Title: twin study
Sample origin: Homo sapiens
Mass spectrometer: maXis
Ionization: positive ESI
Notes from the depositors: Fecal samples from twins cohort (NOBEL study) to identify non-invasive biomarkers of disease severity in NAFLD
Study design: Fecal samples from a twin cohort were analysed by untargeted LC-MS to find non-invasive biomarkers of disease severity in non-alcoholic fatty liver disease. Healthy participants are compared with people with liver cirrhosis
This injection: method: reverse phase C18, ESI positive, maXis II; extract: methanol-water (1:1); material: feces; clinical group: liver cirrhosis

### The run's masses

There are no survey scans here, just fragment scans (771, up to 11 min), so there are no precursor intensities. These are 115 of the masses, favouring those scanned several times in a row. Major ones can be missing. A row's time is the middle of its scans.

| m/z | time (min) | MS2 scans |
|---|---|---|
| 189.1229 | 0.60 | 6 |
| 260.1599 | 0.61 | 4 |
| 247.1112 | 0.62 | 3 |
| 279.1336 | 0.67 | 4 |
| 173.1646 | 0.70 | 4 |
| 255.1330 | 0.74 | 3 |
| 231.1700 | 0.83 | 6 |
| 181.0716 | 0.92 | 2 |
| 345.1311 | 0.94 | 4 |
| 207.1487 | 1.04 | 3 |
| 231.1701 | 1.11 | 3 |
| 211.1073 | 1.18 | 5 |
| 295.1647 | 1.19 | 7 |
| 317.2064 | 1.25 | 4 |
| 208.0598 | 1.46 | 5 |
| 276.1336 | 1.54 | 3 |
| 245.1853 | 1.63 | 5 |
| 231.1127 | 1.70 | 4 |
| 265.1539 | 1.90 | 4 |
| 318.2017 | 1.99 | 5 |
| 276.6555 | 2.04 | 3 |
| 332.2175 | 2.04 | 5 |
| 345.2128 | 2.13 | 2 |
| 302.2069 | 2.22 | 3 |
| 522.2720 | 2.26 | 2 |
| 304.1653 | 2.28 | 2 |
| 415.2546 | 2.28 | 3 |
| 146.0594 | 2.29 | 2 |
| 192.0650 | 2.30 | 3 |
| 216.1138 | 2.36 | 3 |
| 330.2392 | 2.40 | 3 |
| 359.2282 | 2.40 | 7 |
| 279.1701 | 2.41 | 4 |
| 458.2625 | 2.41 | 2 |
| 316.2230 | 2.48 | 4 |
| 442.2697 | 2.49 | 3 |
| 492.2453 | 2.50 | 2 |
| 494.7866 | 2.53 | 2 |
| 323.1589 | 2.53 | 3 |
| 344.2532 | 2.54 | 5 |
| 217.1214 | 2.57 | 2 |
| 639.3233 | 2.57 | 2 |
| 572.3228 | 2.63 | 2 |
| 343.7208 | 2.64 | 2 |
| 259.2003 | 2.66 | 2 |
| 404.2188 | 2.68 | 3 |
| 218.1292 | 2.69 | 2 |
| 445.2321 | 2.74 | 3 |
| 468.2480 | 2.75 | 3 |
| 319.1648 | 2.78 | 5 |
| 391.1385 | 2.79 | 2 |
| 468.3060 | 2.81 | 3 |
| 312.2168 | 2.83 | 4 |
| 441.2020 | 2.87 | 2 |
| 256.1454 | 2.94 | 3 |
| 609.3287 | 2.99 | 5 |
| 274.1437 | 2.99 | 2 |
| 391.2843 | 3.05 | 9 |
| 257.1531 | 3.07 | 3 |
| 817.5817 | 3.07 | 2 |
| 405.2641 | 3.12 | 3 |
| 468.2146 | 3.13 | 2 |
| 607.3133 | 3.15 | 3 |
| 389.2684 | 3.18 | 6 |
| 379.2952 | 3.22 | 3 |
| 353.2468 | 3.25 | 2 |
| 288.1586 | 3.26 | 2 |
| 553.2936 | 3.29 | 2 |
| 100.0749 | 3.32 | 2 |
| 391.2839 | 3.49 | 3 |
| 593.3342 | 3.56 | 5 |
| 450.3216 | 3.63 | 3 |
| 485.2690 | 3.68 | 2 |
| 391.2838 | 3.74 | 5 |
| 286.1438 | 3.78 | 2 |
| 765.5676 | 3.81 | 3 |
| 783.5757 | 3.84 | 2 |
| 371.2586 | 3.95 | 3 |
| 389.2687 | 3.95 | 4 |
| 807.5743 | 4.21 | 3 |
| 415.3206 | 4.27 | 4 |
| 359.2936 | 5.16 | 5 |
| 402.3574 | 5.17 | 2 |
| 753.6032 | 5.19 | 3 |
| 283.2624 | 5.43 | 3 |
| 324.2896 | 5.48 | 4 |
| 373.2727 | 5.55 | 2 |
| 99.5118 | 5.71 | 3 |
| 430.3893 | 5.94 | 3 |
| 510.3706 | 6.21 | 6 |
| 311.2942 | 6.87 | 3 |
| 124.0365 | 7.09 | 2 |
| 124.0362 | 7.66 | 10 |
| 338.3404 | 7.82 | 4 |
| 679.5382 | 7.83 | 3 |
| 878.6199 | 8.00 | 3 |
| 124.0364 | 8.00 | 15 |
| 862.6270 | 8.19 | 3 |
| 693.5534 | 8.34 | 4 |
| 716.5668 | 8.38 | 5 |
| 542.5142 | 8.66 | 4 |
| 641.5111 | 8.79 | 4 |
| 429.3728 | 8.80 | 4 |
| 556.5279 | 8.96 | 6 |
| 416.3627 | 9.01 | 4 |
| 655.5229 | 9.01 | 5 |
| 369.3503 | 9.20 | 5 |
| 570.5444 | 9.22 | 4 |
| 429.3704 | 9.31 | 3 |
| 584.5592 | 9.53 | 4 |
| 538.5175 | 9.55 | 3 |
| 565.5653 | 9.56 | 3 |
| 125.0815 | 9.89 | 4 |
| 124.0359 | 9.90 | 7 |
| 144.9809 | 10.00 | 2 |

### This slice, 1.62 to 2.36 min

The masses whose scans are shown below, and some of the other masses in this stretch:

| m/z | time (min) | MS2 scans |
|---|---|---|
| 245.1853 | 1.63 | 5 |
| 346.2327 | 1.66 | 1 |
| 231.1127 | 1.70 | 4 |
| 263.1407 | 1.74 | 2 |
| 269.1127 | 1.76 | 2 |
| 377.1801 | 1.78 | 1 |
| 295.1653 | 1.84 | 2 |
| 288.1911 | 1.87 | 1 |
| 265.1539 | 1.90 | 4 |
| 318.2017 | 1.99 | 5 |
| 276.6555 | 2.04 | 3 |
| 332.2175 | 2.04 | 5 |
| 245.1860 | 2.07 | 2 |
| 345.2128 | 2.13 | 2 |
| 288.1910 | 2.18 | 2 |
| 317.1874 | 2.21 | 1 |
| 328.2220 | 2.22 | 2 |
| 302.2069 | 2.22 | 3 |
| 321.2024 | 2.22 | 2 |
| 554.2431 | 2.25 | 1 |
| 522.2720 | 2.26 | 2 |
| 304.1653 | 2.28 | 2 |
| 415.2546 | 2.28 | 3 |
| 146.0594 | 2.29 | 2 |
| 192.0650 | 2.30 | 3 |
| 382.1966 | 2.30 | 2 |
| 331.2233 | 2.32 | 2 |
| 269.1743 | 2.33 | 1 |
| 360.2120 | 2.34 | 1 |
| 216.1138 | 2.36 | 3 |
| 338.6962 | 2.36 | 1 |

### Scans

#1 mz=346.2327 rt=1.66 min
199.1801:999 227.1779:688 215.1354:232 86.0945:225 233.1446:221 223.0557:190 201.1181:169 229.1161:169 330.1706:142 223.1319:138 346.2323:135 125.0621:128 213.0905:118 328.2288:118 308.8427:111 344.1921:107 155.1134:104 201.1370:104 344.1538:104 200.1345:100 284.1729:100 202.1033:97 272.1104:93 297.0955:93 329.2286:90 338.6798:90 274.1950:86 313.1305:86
Tentative composition C16H32N3O5+. Much of the strong signal is not assigned to this ion.

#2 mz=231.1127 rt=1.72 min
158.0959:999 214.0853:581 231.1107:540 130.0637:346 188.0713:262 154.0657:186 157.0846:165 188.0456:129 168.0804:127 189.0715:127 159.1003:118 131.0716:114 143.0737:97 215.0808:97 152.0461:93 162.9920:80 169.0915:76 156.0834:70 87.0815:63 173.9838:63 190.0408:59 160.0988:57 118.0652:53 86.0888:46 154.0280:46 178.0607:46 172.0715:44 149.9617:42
Level 3: C13H14N2O2 | [M+H]+ | Tetrahydroharman-3-carboxylic acid or isomer | CC1NC(C(=O)O)Cc2c1[nH]c1ccccc21.
Peaks:
231.1107 C13H15N2O2+ (precursor)
214.0853 C13H12NO2+
188.0713 C11H10NO2+
168.0804 C12H10N+
158.0959 C11H12N+
154.0657 C11H8N+
130.0637 C9H8N+

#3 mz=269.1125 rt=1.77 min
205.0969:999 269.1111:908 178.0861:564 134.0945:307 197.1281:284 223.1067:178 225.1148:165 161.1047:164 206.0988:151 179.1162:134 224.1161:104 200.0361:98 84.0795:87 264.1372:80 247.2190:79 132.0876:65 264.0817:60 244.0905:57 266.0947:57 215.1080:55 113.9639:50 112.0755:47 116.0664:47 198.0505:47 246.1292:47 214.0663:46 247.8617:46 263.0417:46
Likely formula C12H16N2O5 ([M+H]+, ion C12H17N2O5+). Class: Carboxylic acids and derivatives.
Peaks:
269.1111 C12H17N2O5+ (precursor)
224.1161 C11H16N2O3+•
223.1067 C11H15N2O3+
205.0969 C11H13N2O2+
197.1281 C10H17N2O2+
179.1162 C10H15N2O+
178.0861 C10H12NO2+
112.0755 C6H10NO+
84.0795 C5H10N+
Ranked candidates for C12H16N2O5 [M+H]+:
NC(CCCCn1c(C=O)ccc1C(=O)O)C(=O)O (in silico): 18%
not listed: 82%

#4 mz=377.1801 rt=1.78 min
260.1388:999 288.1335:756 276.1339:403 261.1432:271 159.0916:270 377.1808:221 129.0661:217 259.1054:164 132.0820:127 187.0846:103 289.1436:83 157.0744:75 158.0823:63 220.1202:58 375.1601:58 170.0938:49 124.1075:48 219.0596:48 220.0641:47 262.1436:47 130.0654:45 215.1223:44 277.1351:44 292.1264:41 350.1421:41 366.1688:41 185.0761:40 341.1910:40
Tentative composition C18H25N4O5+.
Peaks:
377.1808 C18H25N4O5+ (precursor)
292.1264 C14H18N3O4+
288.1335 C15H18N3O3+
276.1339 C14H18N3O3+
260.1388 C14H18N3O2+
259.1054 C14H15N2O3+
187.0846 C11H11N2O+
159.0916 C10H11N2+
157.0744 C10H9N2+
130.0654 C9H8N+
129.0661 C5H9N2O2+
Ranked candidates for C18H24N4O5 [M+H]+:
CC(NC(=O)C(Cc1c[nH]c2ccccc12)NC(=O)C(N)C(C)O)C(=O)O: 34%
CC(C)CC(NC(=O)N1CC(=O)Nc2ccccc21)C(=O)NC(C)C(=O)O: 19%
not listed: 47%

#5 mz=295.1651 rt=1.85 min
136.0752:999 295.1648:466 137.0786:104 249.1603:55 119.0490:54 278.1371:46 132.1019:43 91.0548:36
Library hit: H-Tyr-Leu-OH; C15H22N2O4; [M+H]+; CC(C)CC(NC(=O)C(N)Cc1ccc(O)cc1)C(=O)O. The spectrum does not separate it from H-Tyr-Ile-OH (CCC(C)C(NC(=O)C(N)Cc1ccc(O)cc1)C(=O)O). Belongs to Organic acids and derivatives / Carboxylic acids and derivatives.
Peaks:
295.1648 C15H23N2O4+ (precursor)
278.1371 C15H20NO4+
249.1603 C14H21N2O2+
136.0752 C8H10NO+
132.1019 C6H14NO2+
119.0490 C8H7O+
91.0548 C7H7+

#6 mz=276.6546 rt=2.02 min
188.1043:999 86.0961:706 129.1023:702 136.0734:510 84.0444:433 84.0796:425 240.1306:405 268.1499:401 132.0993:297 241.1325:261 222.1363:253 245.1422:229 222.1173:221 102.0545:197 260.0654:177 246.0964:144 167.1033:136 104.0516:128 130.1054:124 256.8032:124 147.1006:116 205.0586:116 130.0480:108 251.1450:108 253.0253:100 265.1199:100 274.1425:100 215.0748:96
No formula scored well. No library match.

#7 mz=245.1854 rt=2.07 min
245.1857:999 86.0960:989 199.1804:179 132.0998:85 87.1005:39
[M+H]+ of Leucylleucine (C12H24N2O3); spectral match. CC(C)CC(N)C(=O)NC(CC(C)C)C(=O)O Stereochemistry is not determined. Belongs to Carboxylic acids and derivatives.
Peaks:
245.1857 C12H25N2O3+ (precursor)
199.1804 C11H23N2O+
86.0960 C5H12N+

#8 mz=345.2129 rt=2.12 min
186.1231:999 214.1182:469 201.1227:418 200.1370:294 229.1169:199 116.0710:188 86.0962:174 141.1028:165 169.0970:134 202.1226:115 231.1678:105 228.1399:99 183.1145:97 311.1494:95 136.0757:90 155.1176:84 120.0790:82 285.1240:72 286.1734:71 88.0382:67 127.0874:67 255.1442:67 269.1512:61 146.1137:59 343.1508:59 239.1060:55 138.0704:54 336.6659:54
Tentative composition C15H29N4O5+.
Peaks:
286.1734 C13H24N3O4+
255.1442 C11H19N4O3+
231.1678 C11H23N2O3+
229.1169 C10H17N2O4+
214.1182 C9H16N3O3+
202.1226 C13H16NO+
201.1227 C9H17N2O3+
200.1370 C9H18N3O2+
186.1231 C8H16N3O2+
169.0970 C8H13N2O2+
155.1176 C8H15N2O+
141.1028 C7H13N2O+
136.0757 C8H10NO+
127.0874 C6H11N2O+
120.0790 C8H10N+
116.0710 C5H10NO2+
88.0382 C3H6NO2+
86.0962 C5H12N+
Ranked candidates for C15H28N4O5 [M+H]+:
Asn-Val-Ile, CCC(C)C(NC(=O)C(NC(=O)C(N)CC(N)=O)C(C)C)C(=O)O: 8%
Val-Asn-Ile, CCC(C)C(NC(=O)C(CC(N)=O)NC(=O)C(N)C(C)C)C(=O)O: 4%
Asn-Val-Leu, CC(C)CC(NC(=O)C(NC(=O)C(N)CC(N)=O)C(C)C)C(=O)O: 4%
not listed: 84%

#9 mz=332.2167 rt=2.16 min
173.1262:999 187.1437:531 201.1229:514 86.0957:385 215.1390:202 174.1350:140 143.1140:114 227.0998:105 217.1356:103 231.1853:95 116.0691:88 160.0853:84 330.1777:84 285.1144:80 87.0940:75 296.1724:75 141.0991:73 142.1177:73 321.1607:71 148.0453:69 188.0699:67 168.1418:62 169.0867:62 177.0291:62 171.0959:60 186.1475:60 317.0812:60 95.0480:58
Tentative composition C15H30N3O5+.
Peaks:
215.1390 C10H19N2O3+
201.1229 C9H17N2O3+
187.1437 C9H19N2O2+
186.1475 C10H20NO2+
160.0853 C9H10N3+
116.0691 C5H10NO2+
95.0480 C6H7O+
86.0957 C5H12N+
Ranked candidates for C15H29N3O5 [M+H]+:
Ser-Leu-Leu, CC(C)CC(NC(=O)C(CC(C)C)NC(=O)C(N)CO)C(=O)O: 20%
Ser-Ile-Ile, CCC(C)C(NC(=O)C(NC(=O)C(N)CO)C(C)CC)C(=O)O: 10%
Ser-Ile-Leu, CCC(C)C(NC(=O)C(N)CO)C(=O)NC(CC(C)C)C(=O)O: 5%
Thr-Val-Ile, CCC(C)C(NC(=O)C(NC(=O)C(N)C(C)O)C(C)C)C(=O)O: 5%
Thr-Val-Leu, CC(C)CC(NC(=O)C(NC(=O)C(N)C(C)O)C(C)C)C(=O)O: 5%
not listed: 55%

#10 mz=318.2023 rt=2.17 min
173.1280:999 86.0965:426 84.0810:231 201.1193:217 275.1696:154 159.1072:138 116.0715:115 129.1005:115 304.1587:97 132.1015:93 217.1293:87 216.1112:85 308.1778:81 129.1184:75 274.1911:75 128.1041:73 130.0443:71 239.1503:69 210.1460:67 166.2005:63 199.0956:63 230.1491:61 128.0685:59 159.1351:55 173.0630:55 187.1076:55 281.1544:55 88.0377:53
Likely formula C14H27N3O5 ([M+H]+, ion C14H28N3O5+). This scan alone may not settle the call.
Peaks:
230.1491 C10H20N3O3+
216.1112 C12H14N3O+
199.0956 C10H15O4+
187.1076 C8H15N2O3+
173.1280 C8H17N2O2+
132.1015 C6H14NO2+
129.1005 C6H13N2O+
86.0965 C5H12N+
84.0810 C5H10N+
Ranked candidates for C14H27N3O5 [M+H]+:
Ser-Ile-Val, CCC(C)C(NC(=O)C(N)CO)C(=O)NC(C(=O)O)C(C)C: 21%
Ser-Leu-Val, CC(C)CC(NC(=O)C(N)CO)C(=O)NC(C(=O)O)C(C)C: 15%
Leu-Ser-Val, CC(C)CC(N)C(=O)NC(CO)C(=O)NC(C(=O)O)C(C)C: 3%
not listed: 61%

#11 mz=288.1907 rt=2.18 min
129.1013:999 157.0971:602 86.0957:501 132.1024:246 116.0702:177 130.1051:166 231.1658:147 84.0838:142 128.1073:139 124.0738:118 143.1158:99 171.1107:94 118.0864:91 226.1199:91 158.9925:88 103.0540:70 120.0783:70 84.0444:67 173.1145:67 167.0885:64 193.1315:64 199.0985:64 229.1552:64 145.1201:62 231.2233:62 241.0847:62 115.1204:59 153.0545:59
Likely formula C13H25N3O4 ([M+H]+, ion C13H26N3O4+).
Peaks:
229.1552 C11H21N2O3+
193.1315 C11H17N2O+
157.0971 C7H13N2O2+
153.0545 C8H9O3+
132.1024 C6H14NO2+
129.1013 C6H13N2O+
128.1073 C7H14NO+
118.0864 C5H12NO2+
116.0702 C5H10NO2+
103.0540 C8H7+
86.0957 C5H12N+
84.0444 C4H6NO+
Ranked candidates for C13H25N3O4 [M+H]+:
Gly-Val-Leu, CC(C)CC(NC(=O)C(NC(=O)CN)C(C)C)C(=O)O: 16%
Gly-Leu-Val, CC(C)CC(NC(=O)CN)C(=O)NC(C(=O)O)C(C)C: 11%
Gly-Val-Ile, CCC(C)C(NC(=O)C(NC(=O)CN)C(C)C)C(=O)O: 9%
Gly-Ile-Val, CCC(C)C(NC(=O)CN)C(=O)NC(C(=O)O)C(C)C: 7%
not listed: 57%

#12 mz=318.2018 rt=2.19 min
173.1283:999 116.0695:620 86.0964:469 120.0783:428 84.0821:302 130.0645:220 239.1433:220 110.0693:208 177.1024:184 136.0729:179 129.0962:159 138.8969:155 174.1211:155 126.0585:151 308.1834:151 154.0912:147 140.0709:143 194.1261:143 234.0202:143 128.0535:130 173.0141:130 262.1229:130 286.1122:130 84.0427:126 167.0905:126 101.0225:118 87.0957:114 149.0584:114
Likely formula C14H27N3O5 ([M+H]+, ion C14H28N3O5+). This scan alone may not settle the call.
Peaks:
173.1283 C8H17N2O2+
167.0905 C6H15O5+
149.0584 C9H9O2+
140.0709 C7H10NO2+
130.0645 C9H8N+
116.0695 C5H10NO2+
101.0225 C4H5O3+
86.0964 C5H12N+
Ranked candidates for C14H27N3O5 [M+H]+:
Ser-Val-Ile, CCC(C)C(NC(=O)C(NC(=O)C(N)CO)C(C)C)C(=O)O: 7%
Ser-Val-Leu, CC(C)CC(NC(=O)C(NC(=O)C(N)CO)C(C)C)C(=O)O: 6%
Ser-Leu-Val, CC(C)CC(NC(=O)C(N)CO)C(=O)NC(C(=O)O)C(C)C: 5%
not listed: 82%

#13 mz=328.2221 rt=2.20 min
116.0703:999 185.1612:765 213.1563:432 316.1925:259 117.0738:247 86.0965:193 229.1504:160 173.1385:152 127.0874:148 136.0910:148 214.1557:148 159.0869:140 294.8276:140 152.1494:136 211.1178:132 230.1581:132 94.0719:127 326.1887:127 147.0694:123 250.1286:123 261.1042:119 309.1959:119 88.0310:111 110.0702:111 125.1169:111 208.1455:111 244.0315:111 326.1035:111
Likely formula C16H29N3O4 ([M+H]+, ion C16H30N3O4+).

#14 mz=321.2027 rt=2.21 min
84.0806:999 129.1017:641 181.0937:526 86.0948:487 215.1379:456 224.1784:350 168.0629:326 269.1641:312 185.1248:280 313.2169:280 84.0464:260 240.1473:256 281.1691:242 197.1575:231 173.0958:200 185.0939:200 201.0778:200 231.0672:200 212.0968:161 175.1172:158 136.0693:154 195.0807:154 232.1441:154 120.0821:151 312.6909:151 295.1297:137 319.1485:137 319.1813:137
By mass alone: 84.0806 C5H10N+. No formula scored well. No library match.

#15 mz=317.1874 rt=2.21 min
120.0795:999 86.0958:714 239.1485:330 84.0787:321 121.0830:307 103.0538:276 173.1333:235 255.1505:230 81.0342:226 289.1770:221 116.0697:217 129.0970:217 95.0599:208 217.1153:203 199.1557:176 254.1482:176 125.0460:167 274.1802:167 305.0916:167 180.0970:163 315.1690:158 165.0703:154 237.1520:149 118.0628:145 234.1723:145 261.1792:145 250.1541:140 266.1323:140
Neutral losses: HNCO to 274.1802. By mass alone: 116.0697 C5H10NO2+, 103.0538 C8H7+, 95.0599 C5H7N2+, 86.0958 C5H12N+, 81.0342 C5H5O+. No formula scored well. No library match.

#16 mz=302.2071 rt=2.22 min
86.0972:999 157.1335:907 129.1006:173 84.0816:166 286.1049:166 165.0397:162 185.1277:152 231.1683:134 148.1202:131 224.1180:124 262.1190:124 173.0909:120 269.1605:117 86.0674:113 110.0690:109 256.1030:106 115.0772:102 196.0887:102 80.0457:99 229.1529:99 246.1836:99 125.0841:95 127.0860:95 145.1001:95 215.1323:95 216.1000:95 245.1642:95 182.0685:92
Tentative composition C14H28N3O4+.
Peaks:
269.1605 C14H23NO4+•
231.1683 C11H23N2O3+
229.1529 C11H21N2O3+
185.1277 C9H17N2O2+
173.0909 C7H13N2O3+
157.1335 C8H17N2O+
145.1001 C11H13+
129.1006 C6H13N2O+
127.0860 C6H11N2O+
86.0972 C5H12N+
84.0816 C5H10N+
Ranked candidates for C14H27N3O4 [M+H]+:
Ile-Ala-Val, CCC(C)C(N)C(=O)NC(C)C(=O)NC(C(=O)O)C(C)C: 5%
Leu-Ala-Val, CC(C)CC(N)C(=O)NC(C)C(=O)NC(C(=O)O)C(C)C: 5%
Ala-Leu-Val, CC(C)CC(NC(=O)C(C)N)C(=O)NC(C(=O)O)C(C)C: 4%
Ala-Ile-Val, CCC(C)C(NC(=O)C(C)N)C(=O)NC(C(=O)O)C(C)C: 4%
not listed: 82%

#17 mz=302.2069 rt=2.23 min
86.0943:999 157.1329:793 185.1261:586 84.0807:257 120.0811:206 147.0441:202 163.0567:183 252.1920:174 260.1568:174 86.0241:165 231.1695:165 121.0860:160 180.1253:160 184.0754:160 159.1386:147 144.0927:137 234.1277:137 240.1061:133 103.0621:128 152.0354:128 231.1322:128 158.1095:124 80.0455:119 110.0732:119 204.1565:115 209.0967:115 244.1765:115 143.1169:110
Likely formula C14H27N3O4 ([M+H]+, ion C14H28N3O4+). This scan alone may not settle the call.
Peaks:
252.1920 C10H26N3O4+
231.1695 C11H23N2O3+
231.1322 C10H19N2O4+
180.1253 C10H16N2O+•
159.1386 C9H19O2+
158.1095 C12H14+•
157.1329 C8H17N2O+
147.0441 C9H7O2+
144.0927 C11H12+•
143.1169 C7H15N2O+
121.0860 C5H13O3+
120.0811 C8H10N+
86.0241 C3H4NO2+
84.0807 C5H10N+
Ranked candidates for C14H27N3O4 [M+H]+:
Ala-Ile-Val, CCC(C)C(NC(=O)C(C)N)C(=O)NC(C(=O)O)C(C)C: 28%
Ile-Ala-Val, CCC(C)C(N)C(=O)NC(C)C(=O)NC(C(=O)O)C(C)C: 14%
Leu-Ala-Val, CC(C)CC(N)C(=O)NC(C)C(=O)NC(C(=O)O)C(C)C: 9%
Ala-Leu-Val, CC(C)CC(NC(=O)C(C)N)C(=O)NC(C(=O)O)C(C)C: 7%
not listed: 42%

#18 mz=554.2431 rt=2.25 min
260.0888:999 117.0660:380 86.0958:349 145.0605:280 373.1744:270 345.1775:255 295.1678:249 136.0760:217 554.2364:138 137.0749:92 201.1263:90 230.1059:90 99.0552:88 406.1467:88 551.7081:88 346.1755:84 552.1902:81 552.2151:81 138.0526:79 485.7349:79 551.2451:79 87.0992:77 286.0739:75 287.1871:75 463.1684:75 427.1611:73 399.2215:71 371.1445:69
By mass alone: 136.0760 C8H10NO+, 99.0552 C4H7N2O+, 86.0958 C5H12N+. No formula scored well. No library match.

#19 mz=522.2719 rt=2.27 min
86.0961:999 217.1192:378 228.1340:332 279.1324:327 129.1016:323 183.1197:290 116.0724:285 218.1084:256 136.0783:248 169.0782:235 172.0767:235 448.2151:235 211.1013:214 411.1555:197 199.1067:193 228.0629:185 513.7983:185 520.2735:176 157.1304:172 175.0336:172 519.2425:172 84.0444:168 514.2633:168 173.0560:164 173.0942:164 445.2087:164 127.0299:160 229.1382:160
By mass alone: 86.0961 C5H12N+, 84.0444 C4H6NO+. No formula scored well. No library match.

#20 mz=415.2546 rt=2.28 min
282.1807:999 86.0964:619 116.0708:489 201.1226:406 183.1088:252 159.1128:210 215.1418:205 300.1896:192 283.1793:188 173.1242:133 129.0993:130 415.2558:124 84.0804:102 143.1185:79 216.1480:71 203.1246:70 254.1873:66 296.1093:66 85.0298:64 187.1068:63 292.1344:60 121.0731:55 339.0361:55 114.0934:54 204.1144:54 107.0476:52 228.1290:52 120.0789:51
Likely formula C19H34N4O6 ([M+H]+, ion C19H35N4O6+). Class: Polypeptides.
Peaks:
415.2558 C19H35N4O6+ (precursor)
300.1896 C14H26N3O4+
283.1793 C18H23N2O+
282.1807 C14H24N3O3+
215.1418 C15H19O+
201.1226 C9H17N2O3+
187.1068 C8H15N2O3+
183.1088 C4H15N4O4+
159.1128 C7H15N2O2+
143.1185 C7H15N2O+
116.0708 C5H10NO2+
86.0964 C5H12N+
84.0804 C5H10N+
Ranked candidates for C19H34N4O6 [M+H]+:
CC(C)CC(N)C(=O)NC(CO)C(=O)NC(C(=O)N1CCCC1C(=O)O)C(C)C (in silico): 12%
CCC(C)C(N)C(=O)NC(CO)C(=O)NC(C(=O)N1CCCC1C(=O)O)C(C)C (in silico): 7%
not listed: 81%

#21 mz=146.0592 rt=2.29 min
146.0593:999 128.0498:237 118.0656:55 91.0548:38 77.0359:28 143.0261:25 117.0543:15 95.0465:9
The ion is C9H8NO+. Possibly formed in the source.
Peaks:
146.0593 C9H8NO+ (precursor)
128.0498 C9H6N+
118.0656 C8H8N+
91.0548 C7H7+

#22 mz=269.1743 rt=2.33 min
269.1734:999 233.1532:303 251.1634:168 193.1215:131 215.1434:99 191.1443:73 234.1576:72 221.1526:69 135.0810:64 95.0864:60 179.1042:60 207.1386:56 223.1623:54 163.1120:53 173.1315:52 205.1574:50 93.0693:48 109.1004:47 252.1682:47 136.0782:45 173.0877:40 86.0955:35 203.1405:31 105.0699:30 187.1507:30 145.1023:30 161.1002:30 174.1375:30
Level 4: C15H25O4+.
Peaks:
269.1734 C15H25O4+ (precursor)
251.1634 C15H23O3+
233.1532 C15H21O2+
221.1526 C14H21O2+
215.1434 C15H19O+
207.1386 C13H19O2+
205.1574 C14H21O+
193.1215 C12H17O2+
173.1315 C13H17+
163.1120 C11H15O+
135.0810 C9H11O+
109.1004 C8H13+
105.0699 C8H9+
95.0864 C7H11+
93.0693 C7H9+

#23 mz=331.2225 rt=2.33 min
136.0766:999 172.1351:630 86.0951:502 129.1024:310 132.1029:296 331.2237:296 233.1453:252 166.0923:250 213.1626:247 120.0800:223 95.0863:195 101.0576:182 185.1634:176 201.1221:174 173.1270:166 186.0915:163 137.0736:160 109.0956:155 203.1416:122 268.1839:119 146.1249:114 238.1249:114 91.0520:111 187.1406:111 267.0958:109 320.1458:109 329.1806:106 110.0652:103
Neutral losses: C6H10O4 to 185.1634. By mass alone: 129.1024 C6H13N2O+, 120.0800 C8H10N+, 95.0863 C7H11+, 86.0951 C5H12N+. No formula scored well. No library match.

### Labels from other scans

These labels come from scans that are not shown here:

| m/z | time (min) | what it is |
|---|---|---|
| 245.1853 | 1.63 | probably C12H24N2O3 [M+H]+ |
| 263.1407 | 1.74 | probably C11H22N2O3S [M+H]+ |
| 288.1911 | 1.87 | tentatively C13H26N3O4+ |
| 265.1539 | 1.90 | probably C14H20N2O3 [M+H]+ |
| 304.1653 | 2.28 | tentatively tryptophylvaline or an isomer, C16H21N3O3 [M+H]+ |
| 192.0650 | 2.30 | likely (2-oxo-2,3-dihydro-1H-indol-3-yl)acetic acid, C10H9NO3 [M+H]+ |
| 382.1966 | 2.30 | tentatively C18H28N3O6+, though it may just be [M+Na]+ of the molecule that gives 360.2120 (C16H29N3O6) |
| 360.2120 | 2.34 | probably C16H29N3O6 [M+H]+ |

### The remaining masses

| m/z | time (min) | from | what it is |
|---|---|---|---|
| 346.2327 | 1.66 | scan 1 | tentatively C16H32N3O5+ (the spectrum may be mixed) |
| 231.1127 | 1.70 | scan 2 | tentatively Tetrahydroharman-3-carboxylic acid or an isomer, C13H14N2O2 [M+H]+ |
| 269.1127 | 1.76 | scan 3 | probably C12H16N2O5 [M+H]+ |
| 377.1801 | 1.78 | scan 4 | tentatively C18H25N4O5+ |
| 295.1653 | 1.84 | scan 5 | putatively H-Tyr-Leu-OH or an isomer, C15H22N2O4 [M+H]+ |
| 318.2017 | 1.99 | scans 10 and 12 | probably C14H27N3O5 [M+H]+ |
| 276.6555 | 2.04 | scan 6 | no label |
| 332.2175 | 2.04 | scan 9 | tentatively C15H30N3O5+ |
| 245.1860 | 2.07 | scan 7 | putatively Leucylleucine or an isomer, C12H24N2O3 [M+H]+ |
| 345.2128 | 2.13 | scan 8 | tentatively C15H29N4O5+ |
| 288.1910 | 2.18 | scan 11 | probably C13H25N3O4 [M+H]+ |
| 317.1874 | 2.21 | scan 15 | no label |
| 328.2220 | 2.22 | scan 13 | probably C16H29N3O4 [M+H]+ |
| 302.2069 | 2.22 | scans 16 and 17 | probably C14H27N3O4 [M+H]+ |
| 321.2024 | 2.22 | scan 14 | no label |
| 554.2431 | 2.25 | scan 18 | no label |
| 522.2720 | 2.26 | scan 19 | no label |
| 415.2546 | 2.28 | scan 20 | probably C19H34N4O6 [M+H]+ |
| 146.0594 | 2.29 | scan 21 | C9H8NO+ |
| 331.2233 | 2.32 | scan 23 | no label |
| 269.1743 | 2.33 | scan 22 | C15H25O4+ |
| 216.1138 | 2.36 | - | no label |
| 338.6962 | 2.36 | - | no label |